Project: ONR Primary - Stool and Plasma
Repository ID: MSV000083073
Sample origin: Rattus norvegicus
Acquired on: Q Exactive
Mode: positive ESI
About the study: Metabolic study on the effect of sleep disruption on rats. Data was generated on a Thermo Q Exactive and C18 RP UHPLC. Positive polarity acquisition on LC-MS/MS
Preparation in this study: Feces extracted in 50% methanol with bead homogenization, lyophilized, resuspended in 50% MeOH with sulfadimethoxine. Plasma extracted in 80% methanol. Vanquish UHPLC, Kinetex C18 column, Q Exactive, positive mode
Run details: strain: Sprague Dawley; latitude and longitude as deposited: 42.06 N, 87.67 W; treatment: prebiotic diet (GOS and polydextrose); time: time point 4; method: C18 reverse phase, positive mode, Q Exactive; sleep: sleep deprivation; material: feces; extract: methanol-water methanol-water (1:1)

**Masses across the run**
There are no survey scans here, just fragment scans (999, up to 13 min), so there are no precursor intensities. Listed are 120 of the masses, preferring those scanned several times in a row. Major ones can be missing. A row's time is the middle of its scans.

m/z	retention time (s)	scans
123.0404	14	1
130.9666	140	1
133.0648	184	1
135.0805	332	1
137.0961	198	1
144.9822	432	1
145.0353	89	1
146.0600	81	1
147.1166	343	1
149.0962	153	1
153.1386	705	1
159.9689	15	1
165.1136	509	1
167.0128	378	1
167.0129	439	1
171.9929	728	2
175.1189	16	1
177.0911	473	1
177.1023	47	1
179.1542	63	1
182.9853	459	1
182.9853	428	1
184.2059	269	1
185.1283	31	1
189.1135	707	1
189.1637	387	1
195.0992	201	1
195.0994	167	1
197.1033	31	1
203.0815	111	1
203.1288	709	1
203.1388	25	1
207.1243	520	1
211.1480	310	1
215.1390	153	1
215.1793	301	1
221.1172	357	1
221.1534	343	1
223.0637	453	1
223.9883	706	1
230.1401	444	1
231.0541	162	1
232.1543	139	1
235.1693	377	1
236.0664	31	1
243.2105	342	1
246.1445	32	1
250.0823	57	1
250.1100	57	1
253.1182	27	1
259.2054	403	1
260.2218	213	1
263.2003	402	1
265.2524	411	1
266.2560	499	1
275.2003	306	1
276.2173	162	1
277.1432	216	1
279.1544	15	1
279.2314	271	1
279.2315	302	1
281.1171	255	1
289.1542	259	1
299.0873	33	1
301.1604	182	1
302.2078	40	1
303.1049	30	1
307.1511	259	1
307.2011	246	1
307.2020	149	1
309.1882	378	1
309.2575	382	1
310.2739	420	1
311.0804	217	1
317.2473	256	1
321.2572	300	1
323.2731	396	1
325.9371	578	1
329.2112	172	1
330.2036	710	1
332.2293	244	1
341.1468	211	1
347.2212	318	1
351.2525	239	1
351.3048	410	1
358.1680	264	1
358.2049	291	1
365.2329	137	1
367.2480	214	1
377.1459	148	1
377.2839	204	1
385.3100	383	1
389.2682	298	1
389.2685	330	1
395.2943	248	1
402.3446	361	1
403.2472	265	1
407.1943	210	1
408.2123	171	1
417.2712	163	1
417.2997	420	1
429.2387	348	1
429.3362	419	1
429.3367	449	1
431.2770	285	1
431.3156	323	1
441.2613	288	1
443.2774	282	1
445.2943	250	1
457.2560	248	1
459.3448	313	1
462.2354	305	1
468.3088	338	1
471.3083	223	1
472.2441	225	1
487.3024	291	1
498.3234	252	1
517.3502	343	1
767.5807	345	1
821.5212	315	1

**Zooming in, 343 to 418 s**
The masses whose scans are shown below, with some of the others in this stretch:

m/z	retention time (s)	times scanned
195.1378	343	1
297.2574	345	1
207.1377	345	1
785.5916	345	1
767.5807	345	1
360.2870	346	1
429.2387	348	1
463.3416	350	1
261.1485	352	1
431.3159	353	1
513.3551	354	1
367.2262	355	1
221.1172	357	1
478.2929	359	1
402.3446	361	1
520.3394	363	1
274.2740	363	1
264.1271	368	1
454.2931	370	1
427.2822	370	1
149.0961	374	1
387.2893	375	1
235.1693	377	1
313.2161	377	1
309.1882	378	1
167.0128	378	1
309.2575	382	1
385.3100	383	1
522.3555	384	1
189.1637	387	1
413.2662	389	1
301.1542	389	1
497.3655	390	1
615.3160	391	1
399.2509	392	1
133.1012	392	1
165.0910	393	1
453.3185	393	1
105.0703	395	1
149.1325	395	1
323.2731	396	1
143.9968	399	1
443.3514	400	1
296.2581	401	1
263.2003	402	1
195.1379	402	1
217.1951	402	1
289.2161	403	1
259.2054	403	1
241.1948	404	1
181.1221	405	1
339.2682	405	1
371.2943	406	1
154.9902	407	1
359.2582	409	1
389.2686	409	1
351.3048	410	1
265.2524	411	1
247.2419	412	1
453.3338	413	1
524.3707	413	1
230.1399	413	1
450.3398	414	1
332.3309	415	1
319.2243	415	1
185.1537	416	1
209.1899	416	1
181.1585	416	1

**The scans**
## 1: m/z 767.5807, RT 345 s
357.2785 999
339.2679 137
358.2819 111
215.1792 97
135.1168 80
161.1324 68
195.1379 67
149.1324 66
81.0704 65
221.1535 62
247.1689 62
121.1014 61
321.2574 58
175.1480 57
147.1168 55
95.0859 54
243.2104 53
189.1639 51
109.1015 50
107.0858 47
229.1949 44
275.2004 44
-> [M+H]+ of C48H78O7; a weak lead is CC(CCC(=O)OC1CCC2(C)C(CCC3C2CC(O)C2(C)C(C(C)CCC(=O)O)CCC32)C1)C1CCC2C3CCC4CC(O)CCC4(C)C3CC(O)C12C or something close to it. Likely class: Steroids and steroid derivatives.
Peak assignments: 357.2785 C24H37O2+ | 339.2679 C24H35O+ | 321.2574 C24H33+ | 275.2004 C18H27O2+ | 247.1689 C16H23O2+ | 243.2104 C18H27+ | 229.1949 C17H25+ | 221.1535 C14H21O2+ | 215.1792 C16H23+ | 195.1379 C12H19O2+ | 189.1639 C14H21+ | 175.1480 C13H19+ | 161.1324 C12H17+ | 149.1324 C11H17+ | 147.1168 C11H15+ | 135.1168 C10H15+ | 121.1014 C9H13+ | 109.1015 C8H13+ | 107.0858 C8H11+ | 95.0859 C7H11+ | 81.0704 C6H9+

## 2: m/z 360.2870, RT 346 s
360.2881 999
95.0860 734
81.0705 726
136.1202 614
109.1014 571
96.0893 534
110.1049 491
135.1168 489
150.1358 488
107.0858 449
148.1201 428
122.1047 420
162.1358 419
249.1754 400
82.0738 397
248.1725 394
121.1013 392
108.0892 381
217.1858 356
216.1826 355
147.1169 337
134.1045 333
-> Fragments with one fitting formula: 147.1169 C11H15+, 135.1168 C10H15+, 121.1013 C9H13+, 109.1014 C8H13+, 107.0858 C8H11+, 95.0860 C7H11+, 81.0705 C6H9+.

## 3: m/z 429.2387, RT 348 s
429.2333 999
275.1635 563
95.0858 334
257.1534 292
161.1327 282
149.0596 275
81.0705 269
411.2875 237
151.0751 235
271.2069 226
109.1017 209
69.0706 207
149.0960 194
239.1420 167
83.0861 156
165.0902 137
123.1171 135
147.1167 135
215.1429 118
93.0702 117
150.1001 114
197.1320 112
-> Fragments with one fitting formula: 161.1327 C12H17+, 149.0960 C10H13O+, 147.1167 C11H15+, 123.1171 C9H15+, 109.1017 C8H13+, 95.0858 C7H11+, 93.0702 C7H9+, 83.0861 C6H11+, 81.0705 C6H9+.

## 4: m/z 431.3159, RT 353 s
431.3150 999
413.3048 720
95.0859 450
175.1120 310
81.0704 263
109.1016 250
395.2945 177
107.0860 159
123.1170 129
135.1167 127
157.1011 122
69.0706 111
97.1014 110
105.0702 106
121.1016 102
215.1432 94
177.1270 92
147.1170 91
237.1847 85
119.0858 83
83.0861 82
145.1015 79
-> Tentatively 3beta-hydroxycholest-5-en-7-one-26-oate, CC(CCCC(C)C1CCC2C3C(=O)C=C4CC(O)CCC4(C)C3CCC12C)C(=O)O (C27H42O4, [M+H]+). Likely class: Steroids and steroid derivatives.
Ranked candidates for C27H42O4 [M+H]+: 3beta-hydroxycholest-5-en-7-one-26-oate, CC(CCCC(C)C1CCC2C3C(=O)C=C4CC(O)CCC4(C)C3CCC12C)C(=O)O, p=0.60 | CC1CCC(C(C)C2CCC3C4=CC(=O)C5CC(O)CCC5(C)C4CCC32C)OC1O, p=0.04 | something else, p=0.36
Peak assignments: 431.3150 C27H43O4+ (precursor) | 413.3048 C27H41O3+ (H2O lost) | 395.2945 C27H39O2+ (2 H2O lost) | 237.1847 C15H25O2+ | 215.1432 C15H19O+ | 177.1270 C12H17O+ | 175.1120 C12H15O+ | 157.1011 C12H13+ | 147.1170 C11H15+ | 145.1015 C11H13+ | 135.1167 C10H15+ | 123.1170 C9H15+ | 121.1016 C9H13+ | 119.0858 C9H11+ | 109.1016 C8H13+ | 107.0860 C8H11+ | 105.0702 C8H9+ | 97.1014 C7H13+ | 95.0859 C7H11+ | 83.0861 C6H11+ | 81.0704 C6H9+ | 69.0706 C5H9+

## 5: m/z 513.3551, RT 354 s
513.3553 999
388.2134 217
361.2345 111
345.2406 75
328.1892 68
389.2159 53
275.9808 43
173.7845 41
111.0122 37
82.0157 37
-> Likely formula C30H50O5 ([M+Na]+, ion C30H50NaO5+).

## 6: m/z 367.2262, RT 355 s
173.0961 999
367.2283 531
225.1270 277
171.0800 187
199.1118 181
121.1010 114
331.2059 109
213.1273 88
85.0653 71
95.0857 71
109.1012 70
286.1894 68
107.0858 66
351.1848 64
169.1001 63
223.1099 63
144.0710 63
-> Composition C24H31O3+; not identified further. Likely class: Steroids and steroid derivatives.
Ranked candidates: CC(C=CC(=O)O)C1CCC2C3=C(CCC21C)C1(C)CCC(=O)C=C1C=C3 as [M+H]+, p=0.06 | 12alpha-Hydroxy-3-oxochola-1,4,6-trien-24-oic Acid, CC(CCC(=O)O)C1CCC2C3C=CC4=CC(=O)C=CC4(C)C3CC(O)C12C as [M+H-H2O]+, p=0.04 | something else, p=0.90
Peak assignments: 367.2283 C24H31O3+ (precursor) | 331.2059 C24H27O+ (2 H2O lost) | 225.1270 C16H17O+ | 213.1273 C15H17O+ | 199.1118 C14H15O+ | 173.0961 C12H13O+ | 171.0800 C12H11O+ | 121.1010 C9H13+ | 109.1012 C8H13+ | 107.0858 C8H11+ | 95.0857 C7H11+ | 85.0653 C5H9O+

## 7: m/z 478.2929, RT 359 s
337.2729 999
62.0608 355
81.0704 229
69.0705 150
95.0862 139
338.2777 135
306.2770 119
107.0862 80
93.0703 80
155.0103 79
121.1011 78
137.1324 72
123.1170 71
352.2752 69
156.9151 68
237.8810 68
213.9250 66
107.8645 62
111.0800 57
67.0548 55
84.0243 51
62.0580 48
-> LPE 18:2, C23H44NO7P, [M+H]+; lysophosphatidylethanolamine by its class-specific fragments.
Peak assignments: 155.0103 C3H8O5P+ | 137.1324 C10H17+ | 123.1170 C9H15+ | 121.1011 C9H13+ | 111.0800 C7H11O+ | 107.0862 C8H11+ | 95.0862 C7H11+ | 93.0703 C7H9+ | 81.0704 C6H9+ | 69.0705 C5H9+ | 67.0548 C5H7+ | 62.0608 C2H8NO+

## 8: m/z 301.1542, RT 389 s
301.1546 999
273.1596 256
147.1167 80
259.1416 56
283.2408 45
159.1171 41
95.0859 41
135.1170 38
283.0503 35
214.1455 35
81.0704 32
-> Ion formula probably C17H21N2O3+. This scan alone may not settle the call.
Peak assignments: 301.1546 C17H21N2O3+ (precursor) | 273.1596 C16H21N2O2+ (CO lost) | 159.1171 C12H15+ | 147.1167 C11H15+ | 135.1170 C10H15+ | 95.0859 C7H11+ | 81.0704 C6H9+

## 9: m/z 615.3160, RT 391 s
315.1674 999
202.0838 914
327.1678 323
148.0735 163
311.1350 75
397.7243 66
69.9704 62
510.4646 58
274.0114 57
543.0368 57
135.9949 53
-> Likely formula C33H44N4O6 ([M+Na]+, ion C33H44N4NaO6+). Likely class: Tetrapyrroles and derivatives.
Ranked candidates for C33H44N4O6 [M+Na]+: C=CC1=C(C)C(Cc2[nH]c(CC3=C(CCC(=O)O)C(C)C(=CC4NC(=O)C(C)C4CC)N3)c(CCC(=O)O)c2C)NC1=O, p=0.14 | something else, p=0.86
Peak assignments: 315.1674 C13H23N4O5+ | 311.1350 C13H19N4O5+ | 202.0838 C10H13NNaO2+ | 148.0735 C7H11NNaO+

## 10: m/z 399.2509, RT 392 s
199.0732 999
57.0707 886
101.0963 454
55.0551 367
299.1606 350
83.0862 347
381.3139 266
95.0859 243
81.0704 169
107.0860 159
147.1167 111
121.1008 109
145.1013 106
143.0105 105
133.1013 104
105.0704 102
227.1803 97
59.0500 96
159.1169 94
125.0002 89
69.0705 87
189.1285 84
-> Tentatively Tri(butoxyethyl)phosphate, CCCCOCCOP(=O)(OCCOCCCC)OCCOCCCC (C18H39O7P, [M+H]+).
Ranked candidates for C18H39O7P [M+H]+: Tri(butoxyethyl)phosphate, CCCCOCCOP(=O)(OCCOCCCC)OCCOCCCC, p=0.66 | tris[2-(2-methylpropoxy)ethyl] phosphate, CC(C)COCCOP(=O)(OCCOCC(C)C)OCCOCC(C)C, p=0.03 | tris(2-butan-2-yloxyethyl) phosphate, CCC(C)OCCOP(=O)(OCCOC(C)CC)OCCOC(C)CC, p=0.03 | something else, p=0.28
Peak assignments: 199.0732 C6H16O5P+ | 189.1285 C13H17O+ | 159.1169 C12H15+ | 147.1167 C11H15+ | 145.1013 C11H13+ | 143.0105 C2H8O5P+ | 133.1013 C10H13+ | 125.0002 C2H6O4P+ | 121.1008 C9H13+ | 107.0860 C8H11+ | 105.0704 C8H9+ | 101.0963 C6H13O+ | 95.0859 C7H11+ | 83.0862 C6H11+ | 81.0704 C6H9+ | 69.0705 C5H9+ | 59.0500 C3H7O+ | 57.0707 C4H9+ | 55.0551 C4H7+

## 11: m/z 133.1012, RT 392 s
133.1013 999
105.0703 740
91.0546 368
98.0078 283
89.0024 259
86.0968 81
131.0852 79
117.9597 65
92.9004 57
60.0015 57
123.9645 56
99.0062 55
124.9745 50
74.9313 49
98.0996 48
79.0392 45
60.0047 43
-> Losses from the precursor: C2H4 to 105.0703, C3H6 to 91.0546. Fragments with one fitting formula: 105.0703 C8H9+, 91.0546 C7H7+.

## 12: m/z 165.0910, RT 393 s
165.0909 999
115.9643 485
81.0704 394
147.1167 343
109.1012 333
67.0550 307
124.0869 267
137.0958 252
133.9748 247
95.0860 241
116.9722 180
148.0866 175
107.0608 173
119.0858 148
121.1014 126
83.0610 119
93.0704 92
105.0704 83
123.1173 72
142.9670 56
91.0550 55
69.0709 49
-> Likely formula C10H12O2 ([M+H]+, ion C10H13O2+).

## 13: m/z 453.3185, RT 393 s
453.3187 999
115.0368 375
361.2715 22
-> Likely formula C24H46O6 ([M+Na]+, ion C24H46NaO6+).
Peak assignments: 453.3187 C24H46NaO6+ (precursor) | 361.2715 C21H38NaO3+ (C3H8O3 lost) | 115.0368 C3H8NaO3+

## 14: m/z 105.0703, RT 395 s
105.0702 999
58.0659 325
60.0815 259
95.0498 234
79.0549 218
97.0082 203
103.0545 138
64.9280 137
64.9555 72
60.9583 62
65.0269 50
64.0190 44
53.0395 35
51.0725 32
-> Composition C8H9+; not identified further. This scan alone may not settle the call.

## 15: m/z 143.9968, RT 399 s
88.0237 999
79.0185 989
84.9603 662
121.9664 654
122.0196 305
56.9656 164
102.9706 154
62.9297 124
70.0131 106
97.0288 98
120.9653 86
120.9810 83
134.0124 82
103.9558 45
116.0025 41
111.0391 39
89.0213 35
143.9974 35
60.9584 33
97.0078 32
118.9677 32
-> Fragments with one fitting formula: 97.0288 C5H5O2+, 79.0185 C5H3O+.

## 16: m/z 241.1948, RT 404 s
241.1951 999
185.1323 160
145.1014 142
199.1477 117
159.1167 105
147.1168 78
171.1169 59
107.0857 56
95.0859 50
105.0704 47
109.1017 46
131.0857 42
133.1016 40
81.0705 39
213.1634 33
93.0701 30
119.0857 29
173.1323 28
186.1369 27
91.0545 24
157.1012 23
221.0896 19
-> Likely formula C18H28O2 ([M+H-2H2O]+, ion C18H25+).
Ranked candidates: 19 norandrosterone, CC12CCC3C4CCC(O)CC4CCC3C1CCC2=O as [M+H-2H2O]+, p=0.13 | CC1=C2CCC3C4=C(CCC3C2CC1)CC(O)CC4 as [M+H-H2O]+, p=0.08 | CC12CCC3C4=C(CCCC4)CCC3C1CCC2=O as [M+H-H2O]+, p=0.03 | something else, p=0.76
Peak assignments: 241.1951 C18H25+ (precursor) | 213.1634 C16H21+ (C2H4 lost) | 199.1477 C15H19+ (C3H6 lost) | 185.1323 C14H17+ (C4H8 lost) | 173.1323 C13H17+ (C5H8 lost) | 171.1169 C13H15+ (C5H10 lost) | 159.1167 C12H15+ (C6H10 lost) | 157.1012 C12H13+ (C6H12 lost) | 147.1168 C11H15+ (C7H10 lost) | 145.1014 C11H13+ (C7H12 lost) | 133.1016 C10H13+ | 131.0857 C10H11+ | 119.0857 C9H11+ | 109.1017 C8H13+ | 107.0857 C8H11+ | 105.0704 C8H9+ | 95.0859 C7H11+ | 93.0701 C7H9+ | 91.0545 C7H7+ | 81.0705 C6H9+

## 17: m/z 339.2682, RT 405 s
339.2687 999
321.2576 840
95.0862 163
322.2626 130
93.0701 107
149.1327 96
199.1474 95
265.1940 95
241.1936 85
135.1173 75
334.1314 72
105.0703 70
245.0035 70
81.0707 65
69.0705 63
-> Ion formula probably C24H35O+.
Ranked candidates: CC12CCC(O)CC1=CC(O)C1C2CCC2(C)C(C3=CCCC3)CCC12 as [M+H-H2O]+, p=0.05 | C#CCC(C)C1CC=C2C3=C(CCC21C)C1(C)CCC(O)CC1CC3 as [M+H]+, p=0.05 | C=CC(=CC)C1=CCC2C3CC=C4CC(O)CCC4(C)C3CCC12C as [M+H]+, p=0.03 | something else, p=0.87
Peak assignments: 339.2687 C24H35O+ (precursor) | 321.2576 C24H33+ (H2O lost) | 149.1327 C11H17+ | 135.1173 C10H15+ | 105.0703 C8H9+ | 95.0862 C7H11+ | 93.0701 C7H9+ | 81.0707 C6H9+ | 69.0705 C5H9+

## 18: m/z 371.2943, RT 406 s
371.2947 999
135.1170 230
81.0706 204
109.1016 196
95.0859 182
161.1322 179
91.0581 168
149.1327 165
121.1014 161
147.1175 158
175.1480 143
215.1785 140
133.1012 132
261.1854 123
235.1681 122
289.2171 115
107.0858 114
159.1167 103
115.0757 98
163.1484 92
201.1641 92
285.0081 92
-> [M+H-2H2O]+ of C25H42O4; probably Methyl Deoxycholate, COC(=O)CCC(C)C1CCC2C3CCC4CC(O)CCC4(C)C3CC(O)C12C or a near isomer. Likely class: Steroids and steroid derivatives.
Ranked candidates: Methyl Deoxycholate, COC(=O)CCC(C)C1CCC2C3CCC4CC(O)CCC4(C)C3CC(O)C12C as [M+H-2H2O]+, p=0.24 | COC(=O)CCC(C)C1CCC2C3C(O)CC4CC(O)CCC4(C)C3CCC12C as [M+H-2H2O]+, p=0.06 | COC(=O)CCC(C)C1CCC2C3CCC4C=CCCC4(C)C3CC(O)C12C as [M+H-H2O]+, p=0.05 | COC(=O)CCC(C)C1CCC2C3CCC4CC(O)CCC4(C)C3C(O)CC12C as [M+H-2H2O]+, p=0.05 | CC(CCC(=O)O)C1(C)CCC2C3C(O)CC4CC(O)CCC4(C)C3CCC21C as [M+H-2H2O]+, p=0.03 | something else, p=0.57
Peak assignments: 371.2947 C25H39O2+ (precursor) | 289.2171 C19H29O2+ (C6H10 lost) | 261.1854 C17H25O2+ | 201.1641 C15H21+ | 175.1480 C13H19+ | 163.1484 C12H19+ | 161.1322 C12H17+ | 159.1167 C12H15+ | 149.1327 C11H17+ | 147.1175 C11H15+ | 135.1170 C10H15+ | 133.1012 C10H13+ | 121.1014 C9H13+ | 115.0757 C6H11O2+ | 109.1016 C8H13+ | 107.0858 C8H11+ | 95.0859 C7H11+ | 81.0706 C6H9+

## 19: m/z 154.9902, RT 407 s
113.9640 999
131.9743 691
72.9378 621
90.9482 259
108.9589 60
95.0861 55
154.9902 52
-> Reads as inorganic or metal-containing ion.

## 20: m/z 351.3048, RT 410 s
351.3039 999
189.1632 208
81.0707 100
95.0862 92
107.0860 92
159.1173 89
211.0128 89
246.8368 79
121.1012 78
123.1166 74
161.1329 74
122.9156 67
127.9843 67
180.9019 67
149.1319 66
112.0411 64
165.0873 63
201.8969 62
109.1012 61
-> Ion formula probably C26H39+. This scan alone may not settle the call.
Peak assignments: 351.3039 C26H39+ (precursor) | 189.1632 C14H21+ | 161.1329 C12H17+ | 159.1173 C12H15+ | 149.1319 C11H17+ | 123.1166 C9H15+ | 121.1012 C9H13+ | 109.1012 C8H13+ | 107.0860 C8H11+ | 95.0862 C7H11+ | 81.0707 C6H9+

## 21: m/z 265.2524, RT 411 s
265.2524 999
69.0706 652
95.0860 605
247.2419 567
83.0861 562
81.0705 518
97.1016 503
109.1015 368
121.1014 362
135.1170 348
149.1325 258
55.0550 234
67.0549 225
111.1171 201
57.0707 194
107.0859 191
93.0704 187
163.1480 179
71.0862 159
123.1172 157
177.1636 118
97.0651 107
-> C18H34O2, seen as [M+H-H2O]+: FA 18:1. Belongs to fatty acid.
Peak assignments: 265.2524 C18H33O+ (precursor) | 247.2419 C18H31+ (H2O lost) | 177.1636 C13H21+ (C5H12O lost) | 163.1480 C12H19+ | 149.1325 C11H17+ | 135.1170 C10H15+ | 123.1172 C9H15+ | 121.1014 C9H13+ | 111.1171 C8H15+ | 109.1015 C8H13+ | 107.0859 C8H11+ | 97.1016 C7H13+ | 97.0651 C6H9O+ | 95.0860 C7H11+ | 93.0704 C7H9+ | 83.0861 C6H11+ | 81.0705 C6H9+ | 71.0862 C5H11+ | 69.0706 C5H9+ | 67.0549 C5H7+ | 57.0707 C4H9+ | 55.0550 C4H7+

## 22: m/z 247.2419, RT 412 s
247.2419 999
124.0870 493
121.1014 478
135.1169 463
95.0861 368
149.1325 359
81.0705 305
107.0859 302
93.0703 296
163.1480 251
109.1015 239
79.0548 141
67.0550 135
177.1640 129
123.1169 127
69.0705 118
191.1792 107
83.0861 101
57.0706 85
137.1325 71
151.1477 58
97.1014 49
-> Comes out with scan 21, and together they fit one molecule, C18H34O2, as [M+H-H2O]+ there and [M+H-2H2O]+ here. The ion is then C18H31+.
Peak assignments: 247.2419 C18H31+ (precursor) | 191.1792 C14H23+ (C4H8 lost) | 177.1640 C13H21+ (C5H10 lost) | 163.1480 C12H19+ (C6H12 lost) | 151.1477 C11H19+ (C7H12 lost) | 149.1325 C11H17+ (C7H14 lost) | 137.1325 C10H17+ | 135.1169 C10H15+ | 123.1169 C9H15+ | 121.1014 C9H13+ | 109.1015 C8H13+ | 107.0859 C8H11+ | 97.1014 C7H13+ | 95.0861 C7H11+ | 93.0703 C7H9+ | 83.0861 C6H11+ | 81.0705 C6H9+ | 79.0548 C6H7+ | 69.0705 C5H9+ | 67.0550 C5H7+ | 57.0706 C4H9+

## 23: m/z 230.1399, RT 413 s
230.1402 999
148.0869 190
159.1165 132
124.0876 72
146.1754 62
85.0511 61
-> Likely formula C12H15N5 ([M+H]+, ion C12H16N5+).
Peak assignments: 230.1402 C12H16N5+ (precursor) | 148.0869 C8H10N3+ (C4H6N2 lost) | 124.0876 C6H10N3+

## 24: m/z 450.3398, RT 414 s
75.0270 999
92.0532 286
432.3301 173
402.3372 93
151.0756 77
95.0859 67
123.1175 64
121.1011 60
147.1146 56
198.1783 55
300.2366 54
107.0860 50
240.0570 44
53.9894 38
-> Likely formula C27H47NO2S ([M+H]+, ion C27H48NO2S+). Likely class: Steroids and steroid derivatives.
Ranked candidates for C27H47NO2S [M+H]+: CSCCNC(=O)CCC(C)C1CCC2C3CCC4CC(O)CCC4(C)C3CCC12C (in silico), p=0.21 | something else, p=0.79
Peak assignments: 432.3301 C27H46NOS+ (H2O lost) | 402.3372 C26H44NO2+ (CH4S lost) | 300.2366 C17H34NOS+ | 151.0756 C9H11O2+ | 123.1175 C9H15+ | 121.1011 C9H13+ | 107.0860 C8H11+ | 95.0859 C7H11+ | 92.0532 C3H10NS+ | 75.0270 C3H7S+

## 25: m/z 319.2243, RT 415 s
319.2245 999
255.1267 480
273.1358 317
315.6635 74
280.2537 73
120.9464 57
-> Composition C18H32NaO3+; not identified further. Another ion of the same compound would help confirm this.

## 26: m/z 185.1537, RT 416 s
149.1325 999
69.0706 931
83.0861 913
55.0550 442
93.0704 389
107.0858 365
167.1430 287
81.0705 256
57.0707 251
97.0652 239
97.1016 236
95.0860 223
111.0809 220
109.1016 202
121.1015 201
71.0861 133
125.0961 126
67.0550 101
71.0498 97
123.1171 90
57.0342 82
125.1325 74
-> [M+H]+ of C11H20O2; probably delta-Undecalactone, CCCCCCC1CCCC(=O)O1 or a near isomer.
Ranked candidates: delta-Undecalactone, CCCCCCC1CCCC(=O)O1 as [M+H]+, p=0.31 | 11-hydroxyundecanoic acid, O=C(O)CCCCCCCCCCO as [M+H-H2O]+, p=0.06 | CCCCCCC1(C)CCC(=O)O1 as [M+H]+, p=0.04 | something else, p=0.59
Peak assignments: 167.1430 C11H19O+ (H2O lost) | 149.1325 C11H17+ (2 H2O lost) | 125.1325 C9H17+ (C2H4O2 lost) | 125.0961 C8H13O+ (C3H8O lost) | 123.1171 C9H15+ (C2H6O2 lost) | 121.1015 C9H13+ | 111.0809 C7H11O+ (C4H10O lost) | 109.1016 C8H13+ (C3H8O2 lost) | 107.0858 C8H11+ | 97.1016 C7H13+ (C4H8O2 lost) | 97.0652 C6H9O+ (C5H12O lost) | 95.0860 C7H11+ (C4H10O2 lost) | 93.0704 C7H9+ | 83.0861 C6H11+ | 81.0705 C6H9+ | 71.0861 C5H11+ | 71.0498 C4H7O+ | 69.0706 C5H9+ | 67.0550 C5H7+ | 57.0707 C4H9+ | 57.0342 C3H5O+ | 55.0550 C4H7+

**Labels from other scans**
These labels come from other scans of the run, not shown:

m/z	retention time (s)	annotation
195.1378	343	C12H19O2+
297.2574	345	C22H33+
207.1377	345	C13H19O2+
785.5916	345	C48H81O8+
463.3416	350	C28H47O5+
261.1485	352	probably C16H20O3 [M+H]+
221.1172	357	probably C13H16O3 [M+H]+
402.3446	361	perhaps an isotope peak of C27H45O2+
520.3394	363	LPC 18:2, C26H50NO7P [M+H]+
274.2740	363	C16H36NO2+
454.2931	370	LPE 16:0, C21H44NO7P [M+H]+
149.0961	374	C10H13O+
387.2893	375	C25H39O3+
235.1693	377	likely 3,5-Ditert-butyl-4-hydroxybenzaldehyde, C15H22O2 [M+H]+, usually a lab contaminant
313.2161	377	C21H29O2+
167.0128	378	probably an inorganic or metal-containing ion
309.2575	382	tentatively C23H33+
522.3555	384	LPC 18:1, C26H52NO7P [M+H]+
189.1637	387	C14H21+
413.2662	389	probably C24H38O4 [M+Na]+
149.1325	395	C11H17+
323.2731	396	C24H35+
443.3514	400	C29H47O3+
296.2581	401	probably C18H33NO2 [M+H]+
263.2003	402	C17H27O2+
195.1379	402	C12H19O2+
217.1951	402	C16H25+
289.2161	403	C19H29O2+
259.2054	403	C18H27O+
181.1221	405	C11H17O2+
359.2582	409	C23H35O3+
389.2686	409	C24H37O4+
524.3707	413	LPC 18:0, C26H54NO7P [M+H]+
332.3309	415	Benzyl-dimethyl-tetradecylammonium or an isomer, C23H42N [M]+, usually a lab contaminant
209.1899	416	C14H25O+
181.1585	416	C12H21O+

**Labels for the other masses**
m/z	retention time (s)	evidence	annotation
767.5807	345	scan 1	tentatively CC(CCC(=O)OC1CCC2(C)C(CCC3C2CC(O)C2(C)C(C(C)CCC(=O)O)CCC32)C1)C1CCC2C3CCC4CC(O)CCC4(C)C3CC(O)C12C or an isomer, C48H78O7 [M+H]+
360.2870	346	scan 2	unlabelled
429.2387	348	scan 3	unlabelled
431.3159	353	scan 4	tentatively 3beta-hydroxycholest-5-en-7-one-26-oate, C27H42O4 [M+H]+
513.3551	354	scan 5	probably C30H50O5 [M+Na]+
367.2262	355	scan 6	C24H31O3+
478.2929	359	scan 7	LPE 18:2, C23H44NO7P [M+H]+
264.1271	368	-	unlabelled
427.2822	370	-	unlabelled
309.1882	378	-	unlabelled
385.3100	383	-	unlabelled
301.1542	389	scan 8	tentatively C17H21N2O3+
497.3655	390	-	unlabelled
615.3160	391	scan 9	probably C33H44N4O6 [M+Na]+
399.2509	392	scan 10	tentatively Tri(butoxyethyl)phosphate, C18H39O7P [M+H]+, usually a lab contaminant
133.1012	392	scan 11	unlabelled
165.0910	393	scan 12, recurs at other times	probably C10H12O2 [M+H]+ (perhaps background, or a peak's tail)
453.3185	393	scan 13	probably C24H46O6 [M+Na]+
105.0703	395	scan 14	probably C8H9+
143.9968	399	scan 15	unlabelled
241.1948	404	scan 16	probably C18H28O2 [M+H-2H2O]+
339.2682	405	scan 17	tentatively C24H35O+
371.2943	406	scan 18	likely Methyl Deoxycholate or an isomer, C25H42O4 [M+H-2H2O]+
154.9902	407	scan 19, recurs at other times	probably an inorganic or metal-containing ion (perhaps background, or a peak's tail)
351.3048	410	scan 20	tentatively C26H39+
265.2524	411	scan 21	putatively FA 18:1, C18H34O2 [M+H-H2O]+
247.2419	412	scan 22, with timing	probably [M+H-2H2O]+ of the molecule that gives 265.2524 (putatively FA 18:1)
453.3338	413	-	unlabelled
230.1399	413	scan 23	probably C12H15N5 [M+H]+
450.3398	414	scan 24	probably C27H47NO2S [M+H]+
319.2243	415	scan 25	probably C18H32NaO3+
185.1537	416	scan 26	likely delta-Undecalactone or an isomer, C11H20O2 [M+H]+

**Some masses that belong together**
- At 411 s, 2 masses probably come from one molecule, putatively FA 18:1 (C18H34O2): 265.2524 [M+H-H2O]+ and 247.2419 [M+H-2H2O]+.